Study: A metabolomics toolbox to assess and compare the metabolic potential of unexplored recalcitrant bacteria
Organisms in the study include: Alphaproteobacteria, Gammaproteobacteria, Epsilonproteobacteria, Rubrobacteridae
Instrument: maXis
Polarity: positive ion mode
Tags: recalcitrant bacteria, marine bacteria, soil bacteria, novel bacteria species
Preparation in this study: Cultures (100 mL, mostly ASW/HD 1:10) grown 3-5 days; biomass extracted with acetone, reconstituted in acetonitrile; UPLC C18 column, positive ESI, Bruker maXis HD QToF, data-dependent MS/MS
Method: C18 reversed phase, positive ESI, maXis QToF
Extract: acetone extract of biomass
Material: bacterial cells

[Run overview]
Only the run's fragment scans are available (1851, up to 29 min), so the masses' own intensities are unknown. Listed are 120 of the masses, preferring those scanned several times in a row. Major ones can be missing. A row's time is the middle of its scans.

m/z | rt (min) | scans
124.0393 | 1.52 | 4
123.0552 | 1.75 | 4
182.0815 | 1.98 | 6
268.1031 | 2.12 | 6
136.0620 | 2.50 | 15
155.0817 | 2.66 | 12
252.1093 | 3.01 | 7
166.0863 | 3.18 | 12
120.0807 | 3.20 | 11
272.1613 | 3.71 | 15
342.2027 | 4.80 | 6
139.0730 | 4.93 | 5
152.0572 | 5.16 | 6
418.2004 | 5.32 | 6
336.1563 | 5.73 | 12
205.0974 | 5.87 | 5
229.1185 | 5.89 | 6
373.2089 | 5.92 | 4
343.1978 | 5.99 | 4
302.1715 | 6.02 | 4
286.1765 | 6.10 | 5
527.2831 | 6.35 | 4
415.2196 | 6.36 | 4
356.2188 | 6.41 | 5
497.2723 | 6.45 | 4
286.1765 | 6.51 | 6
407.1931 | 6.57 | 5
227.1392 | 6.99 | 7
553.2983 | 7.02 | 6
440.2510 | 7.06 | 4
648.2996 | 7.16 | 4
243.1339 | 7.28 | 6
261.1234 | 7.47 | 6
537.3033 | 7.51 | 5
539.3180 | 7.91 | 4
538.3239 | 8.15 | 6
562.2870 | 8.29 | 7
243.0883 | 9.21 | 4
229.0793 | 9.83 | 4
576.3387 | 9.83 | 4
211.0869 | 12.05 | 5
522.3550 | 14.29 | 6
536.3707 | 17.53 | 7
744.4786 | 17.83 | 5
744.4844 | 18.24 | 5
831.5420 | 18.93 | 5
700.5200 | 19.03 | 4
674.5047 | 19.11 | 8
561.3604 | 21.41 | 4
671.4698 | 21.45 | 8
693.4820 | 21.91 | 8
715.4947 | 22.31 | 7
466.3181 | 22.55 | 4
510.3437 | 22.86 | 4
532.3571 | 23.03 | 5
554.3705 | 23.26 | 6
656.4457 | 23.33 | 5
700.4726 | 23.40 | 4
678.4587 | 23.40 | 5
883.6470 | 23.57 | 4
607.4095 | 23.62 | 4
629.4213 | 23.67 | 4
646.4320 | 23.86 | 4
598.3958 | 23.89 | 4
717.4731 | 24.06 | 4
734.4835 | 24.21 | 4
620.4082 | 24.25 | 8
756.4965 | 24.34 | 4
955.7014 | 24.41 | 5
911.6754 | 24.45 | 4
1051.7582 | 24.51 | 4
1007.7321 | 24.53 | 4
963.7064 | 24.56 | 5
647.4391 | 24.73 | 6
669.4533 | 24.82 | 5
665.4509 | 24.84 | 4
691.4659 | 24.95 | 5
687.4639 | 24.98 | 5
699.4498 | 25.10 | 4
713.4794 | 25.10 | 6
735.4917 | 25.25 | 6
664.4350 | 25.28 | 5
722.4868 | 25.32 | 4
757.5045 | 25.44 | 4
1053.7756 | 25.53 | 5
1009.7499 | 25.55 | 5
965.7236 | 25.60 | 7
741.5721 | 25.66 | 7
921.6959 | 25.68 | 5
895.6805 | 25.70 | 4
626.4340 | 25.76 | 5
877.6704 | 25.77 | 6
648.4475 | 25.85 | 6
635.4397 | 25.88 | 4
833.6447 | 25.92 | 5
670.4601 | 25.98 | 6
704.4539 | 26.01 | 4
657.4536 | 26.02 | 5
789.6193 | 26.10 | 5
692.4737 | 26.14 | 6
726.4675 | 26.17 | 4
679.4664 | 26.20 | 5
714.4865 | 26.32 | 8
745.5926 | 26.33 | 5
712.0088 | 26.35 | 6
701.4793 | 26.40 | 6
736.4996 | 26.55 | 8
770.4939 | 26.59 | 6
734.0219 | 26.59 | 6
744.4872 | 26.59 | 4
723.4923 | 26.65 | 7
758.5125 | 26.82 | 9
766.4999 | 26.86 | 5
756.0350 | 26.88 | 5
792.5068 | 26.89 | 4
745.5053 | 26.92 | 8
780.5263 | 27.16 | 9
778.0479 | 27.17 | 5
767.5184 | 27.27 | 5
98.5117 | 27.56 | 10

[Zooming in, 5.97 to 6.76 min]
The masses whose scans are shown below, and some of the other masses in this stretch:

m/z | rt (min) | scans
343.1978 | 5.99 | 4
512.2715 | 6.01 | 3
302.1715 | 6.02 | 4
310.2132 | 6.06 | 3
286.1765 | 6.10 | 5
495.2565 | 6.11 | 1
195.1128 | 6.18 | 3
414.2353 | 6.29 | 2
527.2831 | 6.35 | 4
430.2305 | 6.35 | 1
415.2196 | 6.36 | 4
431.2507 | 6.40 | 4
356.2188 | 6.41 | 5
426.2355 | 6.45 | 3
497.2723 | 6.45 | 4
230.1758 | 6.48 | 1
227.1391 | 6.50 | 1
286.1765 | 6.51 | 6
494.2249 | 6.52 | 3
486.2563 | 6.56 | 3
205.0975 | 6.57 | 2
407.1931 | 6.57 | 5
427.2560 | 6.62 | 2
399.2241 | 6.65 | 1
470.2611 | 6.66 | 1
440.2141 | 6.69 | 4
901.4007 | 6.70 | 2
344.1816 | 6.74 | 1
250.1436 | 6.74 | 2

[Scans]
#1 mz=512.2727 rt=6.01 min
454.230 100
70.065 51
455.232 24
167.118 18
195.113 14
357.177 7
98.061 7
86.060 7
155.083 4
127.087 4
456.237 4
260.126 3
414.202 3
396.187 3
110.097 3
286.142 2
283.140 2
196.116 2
Small ions: 98.061 C5H8NO+, 86.060 C4H8NO+, 70.065 C4H8N+. Commonly read as 70.065 (proline immonium), though other structures fit. Formula candidates: C29H36F2N3O3+, score 0.14. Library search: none.

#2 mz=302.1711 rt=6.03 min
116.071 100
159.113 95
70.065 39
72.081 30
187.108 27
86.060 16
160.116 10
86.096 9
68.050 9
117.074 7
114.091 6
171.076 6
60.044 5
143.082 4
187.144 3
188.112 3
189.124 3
Likely Ser-Val-Pro, CC(C)C(NC(=O)C(N)CO)C(=O)N1CCCC1C(=O)O or a close isomer (C13H23N3O5, [M+H]+). (p = 0.71). Likely class: Carboxylic acids and derivatives.
Assigned peaks: 60.044: C2H6NO+; 68.050: C4H6N+; 70.065: C4H8N+; 72.081: C4H10N+; 86.060: C4H8NO+; 86.096: C5H12N+; 114.091: C6H12NO+; 116.071: C5H10NO2+; 159.113: C7H15N2O2+; 171.076: C7H11N2O3+; 187.108: C8H15N2O3+

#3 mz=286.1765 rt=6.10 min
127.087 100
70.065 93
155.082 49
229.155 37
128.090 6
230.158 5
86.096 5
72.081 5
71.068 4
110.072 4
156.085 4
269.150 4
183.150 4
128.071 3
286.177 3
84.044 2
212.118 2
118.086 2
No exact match. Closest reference: diprotin A, CCC(C)C(N)C(=O)N1CCCC1C(=O)NC(C(=O)O)C(C)CC ([M+H]+ 342.2387), shifted by -56.0626 (-C4H8). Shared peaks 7, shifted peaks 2. Ion C13H24N3O4+, neutral C13H23N3O4. The scaffold is a hypothesis.
Assigned peaks: 70.065: C4H8N+; 72.081: C4H10N+; 84.044: C4H6NO+; 86.096: C5H12N+; 118.086: C5H12NO2+; 127.087: C6H11N2O+; 155.082: C7H11N2O2+; 183.150: C10H19N2O+; 229.155: C11H21N2O3+ (C2H3NO lost); 286.177: precursor

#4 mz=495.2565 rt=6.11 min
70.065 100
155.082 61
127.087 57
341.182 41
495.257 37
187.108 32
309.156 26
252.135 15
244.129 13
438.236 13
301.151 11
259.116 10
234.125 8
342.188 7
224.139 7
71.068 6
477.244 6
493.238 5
Likely formula C22H34N6O7 ([M+H]+, ion C22H35N6O7+). (p = 0.95). Likely class: Polypeptides.
Assigned peaks: 70.065: C4H8N+; 127.087: C6H11N2O+; 155.082: C7H11N2O2+; 187.108: C8H15N2O3+; 224.139: C11H18N3O2+; 234.125: C12H16N3O2+; 244.129: C10H18N3O4+; 252.135: C12H18N3O3+; 259.116: C8H15N6O4+; 301.151: C12H21N4O5+; 309.156: C14H21N4O4+; 341.182: C15H25N4O5+; 438.236: C20H32N5O6+ (C2H3NO lost); 477.244: C22H33N6O6+ (H2O lost); 495.257: precursor
Possible structures for C22H34N6O7 [M+H]+ (probability): 0.20 CC(NC(=O)C1CCCN1C(=O)CNC(=O)C1CCCN1C(=O)C1CCCN1C(=O)CN)C(=O)O (in silico); 0.80 not listed

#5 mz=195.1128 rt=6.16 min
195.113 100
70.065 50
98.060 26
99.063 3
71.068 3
Composition C10H15N2O2+; not identified further. (p = 1.00).
Assigned peaks: 70.065: C4H8N+; 98.060: C5H8NO+ (C5H7NO lost); 195.113: precursor

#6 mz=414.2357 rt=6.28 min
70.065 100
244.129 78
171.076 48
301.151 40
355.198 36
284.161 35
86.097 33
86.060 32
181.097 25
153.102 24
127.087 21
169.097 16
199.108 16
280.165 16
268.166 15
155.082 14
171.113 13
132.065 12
Likely formula C18H31N5O6 ([M+H]+, ion C18H32N5O6+). (p = 0.90). Likely class: Polypeptides.
Assigned peaks: 70.065: C4H8N+; 86.060: C4H8NO+; 86.097: C5H12N+; 127.087: C6H11N2O+; 132.065: C5H10NO3+; 153.102: C8H13N2O+; 155.082: C7H11N2O2+; 169.097: C8H13N2O2+; 171.076: C7H11N2O3+; 171.113: C8H15N2O2+; 181.097: C9H13N2O2+; 199.108: C9H15N2O3+; 244.129: C10H18N3O4+; 268.166: C13H22N3O3+; 280.165: C14H22N3O3+; 284.161: C13H22N3O4+; 301.151: C12H21N4O5+; 355.198: C16H27N4O5+ (C2H5NO lost)

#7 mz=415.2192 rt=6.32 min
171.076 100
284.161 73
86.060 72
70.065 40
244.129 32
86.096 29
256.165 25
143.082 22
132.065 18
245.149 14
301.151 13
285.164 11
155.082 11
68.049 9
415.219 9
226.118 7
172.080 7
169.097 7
Likely formula C18H30N4O7 ([M+H]+, ion C18H31N4O7+). (p = 0.90). Likely class: Carboxylic acids and derivatives.
Assigned peaks: 68.049: C4H6N+; 70.065: C4H8N+; 86.060: C4H8NO+; 86.096: C5H12N+; 132.065: C5H10NO3+; 143.082: C6H11N2O2+; 155.082: C7H11N2O2+; 169.097: C8H13N2O2+; 171.076: C7H11N2O3+; 226.118: C10H16N3O3+; 244.129: C10H18N3O4+; 245.149: C11H21N2O4+; 256.165: C12H22N3O3+; 284.161: C13H22N3O4+; 301.151: C12H21N4O5+; 415.219: precursor
Possible structures for C18H30N4O7 [M+H]+ (probability): 0.10 CC(C)CC(NC(=O)CNC(=O)C1CC(O)CN1)C(=O)N1CC(O)CC1C(=O)O (in silico); 0.90 not listed

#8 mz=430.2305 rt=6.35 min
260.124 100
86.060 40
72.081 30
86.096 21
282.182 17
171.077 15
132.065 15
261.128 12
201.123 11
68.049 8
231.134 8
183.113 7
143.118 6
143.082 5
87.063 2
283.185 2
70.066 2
Likely formula C18H31N5O7 ([M+H]+, ion C18H32N5O7+). (p = 0.93). Likely class: Carboxylic acids and derivatives.
Assigned peaks: 68.049: C4H6N+; 72.081: C4H10N+; 86.060: C4H8NO+; 86.096: C5H12N+; 132.065: C5H10NO3+; 143.082: C6H11N2O2+; 143.118: C7H15N2O+; 171.077: C7H11N2O3+; 183.113: C9H15N2O2+; 201.123: C9H17N2O3+; 231.134: C10H19N2O4+; 260.124: C10H18N3O5+; 282.182: C14H24N3O3+
Possible structures for C18H31N5O7 [M+H]+ (probability): 0.08 CC(C)CC(NC(=O)CN)C(=O)N1CC(O)CC1C(=O)NCC(=O)NC(C)C(=O)O (in silico); 0.03 CCC(C)C(NC(=O)CN)C(=O)N1CC(O)CC1C(=O)NCC(=O)NC(C)C(=O)O (in silico); 0.89 not listed

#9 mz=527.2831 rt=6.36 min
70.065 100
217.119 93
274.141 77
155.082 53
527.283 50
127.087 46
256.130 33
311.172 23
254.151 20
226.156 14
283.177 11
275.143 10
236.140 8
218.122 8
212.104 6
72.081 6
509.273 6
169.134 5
Likely formula C23H38N6O8 ([M+H]+, ion C23H39N6O8+). (p = 0.86). Likely class: Polypeptides.
Assigned peaks: 70.065: C4H8N+; 72.081: C4H10N+; 127.087: C6H11N2O+; 155.082: C7H11N2O2+; 169.134: C9H17N2O+; 212.104: C9H14N3O3+; 226.156: C11H20N3O2+; 236.140: C12H18N3O2+; 254.151: C12H20N3O3+; 256.130: C11H18N3O4+; 274.141: C11H20N3O5+; 509.273: C23H37N6O7+ (H2O lost); 527.283: precursor
Possible structures for C23H38N6O8 [M+H]+ (probability): 0.11 CC(C)C(NC(=O)C1CCCN1C(=O)CN)C(=O)NCC(=O)N1CCCC1C(=O)NC(C(=O)O)C(C)O (in silico); 0.89 not listed

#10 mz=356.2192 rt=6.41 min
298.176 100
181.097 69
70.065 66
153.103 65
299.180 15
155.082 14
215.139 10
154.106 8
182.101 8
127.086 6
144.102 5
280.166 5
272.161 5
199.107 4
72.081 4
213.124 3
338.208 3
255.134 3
Likely formula C17H29N3O5 ([M+H]+, ion C17H30N3O5+). (p = 0.94). Likely class: Carboxylic acids and derivatives.
Assigned peaks: 70.065: C4H8N+; 72.081: C4H10N+; 127.086: C6H11N2O+; 144.102: C7H14NO2+; 153.103: C8H13N2O+; 155.082: C7H11N2O2+; 181.097: C9H13N2O2+; 199.107: C9H15N2O3+; 215.139: C10H19N2O3+; 272.161: C12H22N3O4+ (C5H8O lost); 280.166: C14H22N3O3+ (C3H8O2 lost); 298.176: C14H24N3O4+ (C3H6O lost)
Possible structures for C17H29N3O5 [M+H]+ (probability): 0.11 CC(=O)CC(C)NCC(=O)N1CCCC1C(=O)NC(C(=O)O)C(C)C (in silico); 0.89 not listed

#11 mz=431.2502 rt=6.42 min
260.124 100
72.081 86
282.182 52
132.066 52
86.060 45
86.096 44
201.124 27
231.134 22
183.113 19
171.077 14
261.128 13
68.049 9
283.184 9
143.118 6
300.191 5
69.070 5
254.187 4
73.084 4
Likely formula C19H34N4O7 ([M+H]+, ion C19H35N4O7+). (p = 0.99). Likely class: Carboxylic acids and derivatives.
Assigned peaks: 68.049: C4H6N+; 69.070: C5H9+; 72.081: C4H10N+; 86.060: C4H8NO+; 86.096: C5H12N+; 132.066: C5H10NO3+; 143.118: C7H15N2O+; 171.077: C7H11N2O3+; 183.113: C9H15N2O2+; 201.124: C9H17N2O3+; 231.134: C10H19N2O4+; 254.187: C13H24N3O2+; 260.124: C10H18N3O5+; 282.182: C14H24N3O3+; 300.191: C14H26N3O4+
Possible structures for C19H34N4O7 [M+H]+ (probability): 0.20 CCC(C)C(N)C(=O)NC(CO)C(=O)NC(C(=O)N1CC(O)CC1C(=O)O)C(C)C (in silico); 0.80 not listed

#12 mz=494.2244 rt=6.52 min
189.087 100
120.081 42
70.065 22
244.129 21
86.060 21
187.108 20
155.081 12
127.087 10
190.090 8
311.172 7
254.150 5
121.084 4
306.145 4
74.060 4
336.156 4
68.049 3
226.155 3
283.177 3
Best ion formula, uncertain: C20H33N5NaO8+. This ion alone may not settle the call. (p = 0.56).
Assigned peaks: 70.065: C4H8N+; 86.060: C4H8NO+; 120.081: C8H10N+; 127.087: C6H11N2O+; 155.081: C7H11N2O2+; 187.108: C8H15N2O3+; 189.087: C7H13N2O4+; 244.129: C10H18N3O4+; 254.150: C12H20N3O3+

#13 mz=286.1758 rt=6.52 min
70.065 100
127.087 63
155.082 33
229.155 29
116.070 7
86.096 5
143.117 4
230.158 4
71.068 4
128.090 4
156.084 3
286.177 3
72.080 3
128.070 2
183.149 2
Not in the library, but it fragments like diprotin A (CCC(C)C(N)C(=O)N1CCCC1C(=O)NC(C(=O)O)C(C)CC) offset by -56.0626 = -C4H8. 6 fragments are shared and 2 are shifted. Likely C13H23N3O4, observed as [M+H]+. The scaffold is a hypothesis.
Assigned peaks: 70.065: C4H8N+; 72.080: C4H10N+; 86.096: C5H12N+; 116.070: C5H10NO2+; 127.087: C6H11N2O+; 155.082: C7H11N2O2+; 183.149: C10H19N2O+; 229.155: C11H21N2O3+ (C2H3NO lost); 286.177: precursor

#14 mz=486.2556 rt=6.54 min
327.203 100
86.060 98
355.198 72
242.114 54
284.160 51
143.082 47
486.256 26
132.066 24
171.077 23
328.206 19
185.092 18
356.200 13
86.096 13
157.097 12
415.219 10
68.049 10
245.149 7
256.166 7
Likely formula C21H35N5O8 ([M+H]+, ion C21H36N5O8+). (p = 0.92). Likely class: Carboxylic acids and derivatives.
Assigned peaks: 68.049: C4H6N+; 86.060: C4H8NO+; 86.096: C5H12N+; 132.066: C5H10NO3+; 143.082: C6H11N2O2+; 157.097: C7H13N2O2+; 171.077: C7H11N2O3+; 185.092: C8H13N2O3+; 242.114: C10H16N3O4+; 245.149: C11H21N2O4+; 256.166: C12H22N3O3+; 284.160: C13H22N3O4+; 355.198: C16H27N4O5+; 415.219: C18H31N4O7+ (C3H5NO lost); 486.256: precursor

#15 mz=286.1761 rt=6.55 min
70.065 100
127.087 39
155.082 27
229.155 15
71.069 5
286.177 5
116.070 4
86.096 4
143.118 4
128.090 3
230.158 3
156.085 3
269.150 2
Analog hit: diprotin A | CCC(C)C(N)C(=O)N1CCCC1C(=O)NC(C(=O)O)C(C)CC | [M+H]+ | delta -56.0626 | -C4H8. 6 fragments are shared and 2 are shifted. Likely C13H23N3O4, observed as [M+H]+. The link is tentative.
Assigned peaks: 70.065: C4H8N+; 86.096: C5H12N+; 116.070: C5H10NO2+; 127.087: C6H11N2O+; 155.082: C7H11N2O2+; 229.155: C11H21N2O3+ (C2H3NO lost); 286.177: precursor

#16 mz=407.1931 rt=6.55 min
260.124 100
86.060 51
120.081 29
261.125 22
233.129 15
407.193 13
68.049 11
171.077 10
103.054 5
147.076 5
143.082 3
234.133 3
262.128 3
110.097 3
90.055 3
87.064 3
Likely formula C19H26N4O6 ([M+H]+, ion C19H27N4O6+). (p = 0.99). Likely class: Carboxylic acids and derivatives.
Assigned peaks: 68.049: C4H6N+; 86.060: C4H8NO+; 103.054: C8H7+; 120.081: C8H10N+; 147.076: C5H11N2O3+; 171.077: C7H11N2O3+; 233.129: C13H17N2O2+; 260.124: C10H18N3O5+; 407.193: precursor
Possible structures for C19H26N4O6 [M+H]+ (probability): 0.20 CC(NC(=O)CNC(=O)C1CC(O)CN1C(=O)C(N)Cc1ccccc1)C(=O)O (in silico); 0.80 not listed

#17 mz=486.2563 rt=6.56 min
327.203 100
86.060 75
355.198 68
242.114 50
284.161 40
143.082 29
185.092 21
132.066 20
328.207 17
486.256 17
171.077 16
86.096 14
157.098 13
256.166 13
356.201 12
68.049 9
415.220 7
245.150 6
Likely formula C21H35N5O8 ([M+H]+, ion C21H36N5O8+). (p = 0.93). Likely class: Carboxylic acids and derivatives.
Assigned peaks: 68.049: C4H6N+; 86.060: C4H8NO+; 86.096: C5H12N+; 132.066: C5H10NO3+; 143.082: C6H11N2O2+; 157.098: C7H13N2O2+; 171.077: C7H11N2O3+; 185.092: C8H13N2O3+; 242.114: C10H16N3O4+; 245.150: C11H21N2O4+; 256.166: C12H22N3O3+; 284.161: C13H22N3O4+; 355.198: C16H27N4O5+; 415.220: C18H31N4O7+ (C3H5NO lost); 486.256: precursor

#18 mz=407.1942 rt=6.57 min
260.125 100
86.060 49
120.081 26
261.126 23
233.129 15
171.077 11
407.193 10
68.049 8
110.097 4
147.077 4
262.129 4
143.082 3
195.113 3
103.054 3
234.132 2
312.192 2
Likely formula C19H26N4O6 ([M+H]+, ion C19H27N4O6+). (p = 0.99). Likely class: Carboxylic acids and derivatives.
Assigned peaks: 68.049: C4H6N+; 86.060: C4H8NO+; 110.097: C7H12N+; 120.081: C8H10N+; 171.077: C7H11N2O3+; 233.129: C13H17N2O2+; 260.125: C10H18N3O5+; 407.193: precursor
Possible structures for C19H26N4O6 [M+H]+ (probability): 0.20 CC(NC(=O)CNC(=O)C1CC(O)CN1C(=O)C(N)Cc1ccccc1)C(=O)O (in silico); 0.80 not listed

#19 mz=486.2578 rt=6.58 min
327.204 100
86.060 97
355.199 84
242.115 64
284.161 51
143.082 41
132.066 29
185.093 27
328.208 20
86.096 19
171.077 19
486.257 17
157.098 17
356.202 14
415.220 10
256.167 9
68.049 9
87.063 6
Likely formula C21H35N5O8 ([M+H]+, ion C21H36N5O8+). (p = 0.92). Likely class: Carboxylic acids and derivatives.
Assigned peaks: 68.049: C4H6N+; 86.060: C4H8NO+; 86.096: C5H12N+; 132.066: C5H10NO3+; 143.082: C6H11N2O2+; 157.098: C7H13N2O2+; 171.077: C7H11N2O3+; 185.093: C8H13N2O3+; 242.115: C10H16N3O4+; 256.167: C12H22N3O3+; 284.161: C13H22N3O4+; 355.199: C16H27N4O5+; 415.220: C18H31N4O7+ (C3H5NO lost); 486.257: precursor

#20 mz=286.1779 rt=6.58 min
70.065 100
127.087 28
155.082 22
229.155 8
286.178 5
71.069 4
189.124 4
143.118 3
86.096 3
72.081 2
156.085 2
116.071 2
Likely formula C13H23N3O4 ([M+H]+, ion C13H24N3O4+). (p = 0.99).
Assigned peaks: 70.065: C4H8N+; 127.087: C6H11N2O+; 155.082: C7H11N2O2+; 229.155: C11H21N2O3+ (C2H3NO lost); 286.178: precursor
Possible structures for C13H23N3O4 [M+H]+ (probability): 0.16 Gly-Pro-Ile, CCC(C)C(NC(=O)C1CCCN1C(=O)CN)C(=O)O; 0.10 Gly-Pro-Leu, CC(C)CC(NC(=O)C1CCCN1C(=O)CN)C(=O)O; 0.74 not listed

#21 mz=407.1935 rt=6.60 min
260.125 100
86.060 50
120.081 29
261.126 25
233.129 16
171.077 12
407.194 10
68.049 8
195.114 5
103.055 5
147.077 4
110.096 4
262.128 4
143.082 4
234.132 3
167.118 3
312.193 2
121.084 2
Likely formula C19H26N4O6 ([M+H]+, ion C19H27N4O6+). (p = 0.99). Likely class: Carboxylic acids and derivatives.
Assigned peaks: 68.049: C4H6N+; 86.060: C4H8NO+; 103.055: C8H7+; 120.081: C8H10N+; 147.077: C5H11N2O3+; 171.077: C7H11N2O3+; 195.114: C10H15N2O2+; 233.129: C13H17N2O2+; 260.125: C10H18N3O5+; 407.194: precursor
Possible structures for C19H26N4O6 [M+H]+ (probability): 0.20 CC(NC(=O)CNC(=O)C1CC(O)CN1C(=O)C(N)Cc1ccccc1)C(=O)O (in silico); 0.80 not listed

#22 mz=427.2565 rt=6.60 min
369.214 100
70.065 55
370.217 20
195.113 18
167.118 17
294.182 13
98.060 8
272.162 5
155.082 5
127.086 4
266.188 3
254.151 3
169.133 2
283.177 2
Small ions: 70.065 C4H8N+. Commonly read as 70.065 (proline immonium), though other structures fit. Formula candidates: C20H35N4O6+, score 0.09. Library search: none.

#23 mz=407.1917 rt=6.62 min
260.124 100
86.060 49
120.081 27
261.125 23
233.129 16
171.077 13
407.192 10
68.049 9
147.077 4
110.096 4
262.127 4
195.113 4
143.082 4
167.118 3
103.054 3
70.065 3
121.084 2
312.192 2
Likely formula C19H26N4O6 ([M+H]+, ion C19H27N4O6+). (p = 0.98). Likely class: Carboxylic acids and derivatives.
Assigned peaks: 68.049: C4H6N+; 86.060: C4H8NO+; 110.096: C7H12N+; 120.081: C8H10N+; 147.077: C5H11N2O3+; 171.077: C7H11N2O3+; 195.113: C10H15N2O2+; 233.129: C13H17N2O2+; 260.124: C10H18N3O5+; 407.192: precursor
Possible structures for C19H26N4O6 [M+H]+ (probability): 0.20 CC(NC(=O)CNC(=O)C1CC(O)CN1C(=O)C(N)Cc1ccccc1)C(=O)O (in silico); 0.80 not listed

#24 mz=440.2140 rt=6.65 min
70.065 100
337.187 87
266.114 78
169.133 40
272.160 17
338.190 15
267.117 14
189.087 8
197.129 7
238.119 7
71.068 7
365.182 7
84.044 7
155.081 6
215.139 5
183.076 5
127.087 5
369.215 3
Small ions: 84.044 C4H6NO+, 70.065 C4H8N+. Commonly read as 70.065 (proline immonium), though other structures fit. No formula scored well. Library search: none.

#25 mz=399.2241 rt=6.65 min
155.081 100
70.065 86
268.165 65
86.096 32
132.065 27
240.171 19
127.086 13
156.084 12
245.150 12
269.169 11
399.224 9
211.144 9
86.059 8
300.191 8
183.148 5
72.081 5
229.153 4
Likely formula C18H30N4O6 ([M+H]+, ion C18H31N4O6+). (p = 0.98). Likely class: Polypeptides.
Assigned peaks: 70.065: C4H8N+; 72.081: C4H10N+; 86.059: C4H8NO+; 86.096: C5H12N+; 127.086: C6H11N2O+; 132.065: C5H10NO3+; 155.081: C7H11N2O2+; 183.148: C10H19N2O+; 211.144: C11H19N2O2+; 240.171: C12H22N3O2+; 245.150: C11H21N2O4+; 268.165: C13H22N3O3+; 300.191: C14H26N3O4+ (C4H5NO2 lost); 399.224: precursor

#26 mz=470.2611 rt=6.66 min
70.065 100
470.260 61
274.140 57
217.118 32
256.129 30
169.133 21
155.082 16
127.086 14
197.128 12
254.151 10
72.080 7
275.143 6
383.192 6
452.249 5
Likely formula C21H35N5O7 ([M+H]+, ion C21H36N5O7+). (p = 0.94). Likely class: Polypeptides.
Assigned peaks: 70.065: C4H8N+; 72.080: C4H10N+; 127.086: C6H11N2O+; 155.082: C7H11N2O2+; 169.133: C9H17N2O+; 197.128: C10H17N2O2+; 217.118: C9H17N2O4+; 254.151: C12H20N3O3+; 256.129: C11H18N3O4+; 274.140: C11H20N3O5+; 383.192: C17H27N4O6+ (C4H9NO lost); 452.249: C21H34N5O6+ (H2O lost); 470.260: precursor
Possible structures for C21H35N5O7 [M+H]+ (probability): 0.13 CC(C)C(NC(=O)C1CCCN1)C(=O)NCC(=O)N1CCCC1C(=O)NC(C(=O)O)C(C)O (in silico); 0.87 not listed

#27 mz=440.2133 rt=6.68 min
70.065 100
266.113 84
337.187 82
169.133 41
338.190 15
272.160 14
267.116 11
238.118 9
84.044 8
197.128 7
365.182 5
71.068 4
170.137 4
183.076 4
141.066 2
Small ions: 84.044 C4H6NO+, 70.065 C4H8N+. Commonly read as 70.065 (proline immonium), though other structures fit. No formula scored well. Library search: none.

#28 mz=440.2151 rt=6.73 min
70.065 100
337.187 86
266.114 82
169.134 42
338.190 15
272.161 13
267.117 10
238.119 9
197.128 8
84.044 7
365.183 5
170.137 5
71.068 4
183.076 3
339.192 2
Small ions: 84.044 C4H6NO+, 70.065 C4H8N+. Commonly read as 70.065 (proline immonium), though other structures fit. No formula scored well. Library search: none.

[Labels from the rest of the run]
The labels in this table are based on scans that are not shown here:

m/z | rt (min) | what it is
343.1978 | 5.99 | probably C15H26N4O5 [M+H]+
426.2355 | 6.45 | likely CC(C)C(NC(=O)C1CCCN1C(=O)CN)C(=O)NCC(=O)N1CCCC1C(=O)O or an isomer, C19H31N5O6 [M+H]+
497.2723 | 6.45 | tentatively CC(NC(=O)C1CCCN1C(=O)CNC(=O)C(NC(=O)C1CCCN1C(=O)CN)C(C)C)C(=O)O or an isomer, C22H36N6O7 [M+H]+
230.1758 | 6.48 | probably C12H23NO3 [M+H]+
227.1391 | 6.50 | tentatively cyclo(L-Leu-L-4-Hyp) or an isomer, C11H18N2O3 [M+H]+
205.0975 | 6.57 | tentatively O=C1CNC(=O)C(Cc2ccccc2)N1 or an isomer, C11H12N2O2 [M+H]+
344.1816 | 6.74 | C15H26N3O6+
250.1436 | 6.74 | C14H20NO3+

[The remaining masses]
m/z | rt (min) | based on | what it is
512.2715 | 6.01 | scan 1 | no label
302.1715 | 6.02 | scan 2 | likely Ser-Val-Pro or an isomer, C13H23N3O5 [M+H]+
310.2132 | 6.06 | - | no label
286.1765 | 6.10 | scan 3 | probably C13H23N3O4 [M+H]+
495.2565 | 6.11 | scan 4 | probably C22H34N6O7 [M+H]+
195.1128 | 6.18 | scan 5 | C10H15N2O2+
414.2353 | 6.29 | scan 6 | probably C18H31N5O6 [M+H]+
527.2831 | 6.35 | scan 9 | probably C23H38N6O8 [M+H]+
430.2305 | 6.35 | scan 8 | probably C18H31N5O7 [M+H]+
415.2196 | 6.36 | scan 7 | probably C18H30N4O7 [M+H]+
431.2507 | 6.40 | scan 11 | probably C19H34N4O7 [M+H]+
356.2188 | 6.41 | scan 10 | probably C17H29N3O5 [M+H]+
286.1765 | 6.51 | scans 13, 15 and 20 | probably C13H23N3O4 [M+H]+
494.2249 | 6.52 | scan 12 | tentatively C20H33N5NaO8+
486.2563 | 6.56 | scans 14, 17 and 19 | probably C21H35N5O8 [M+H]+
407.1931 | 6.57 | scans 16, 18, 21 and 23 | probably C19H26N4O6 [M+H]+
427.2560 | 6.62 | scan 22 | no label
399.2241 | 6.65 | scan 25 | probably C18H30N4O6 [M+H]+
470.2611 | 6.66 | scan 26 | probably C21H35N5O7 [M+H]+
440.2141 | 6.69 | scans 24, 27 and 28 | no label
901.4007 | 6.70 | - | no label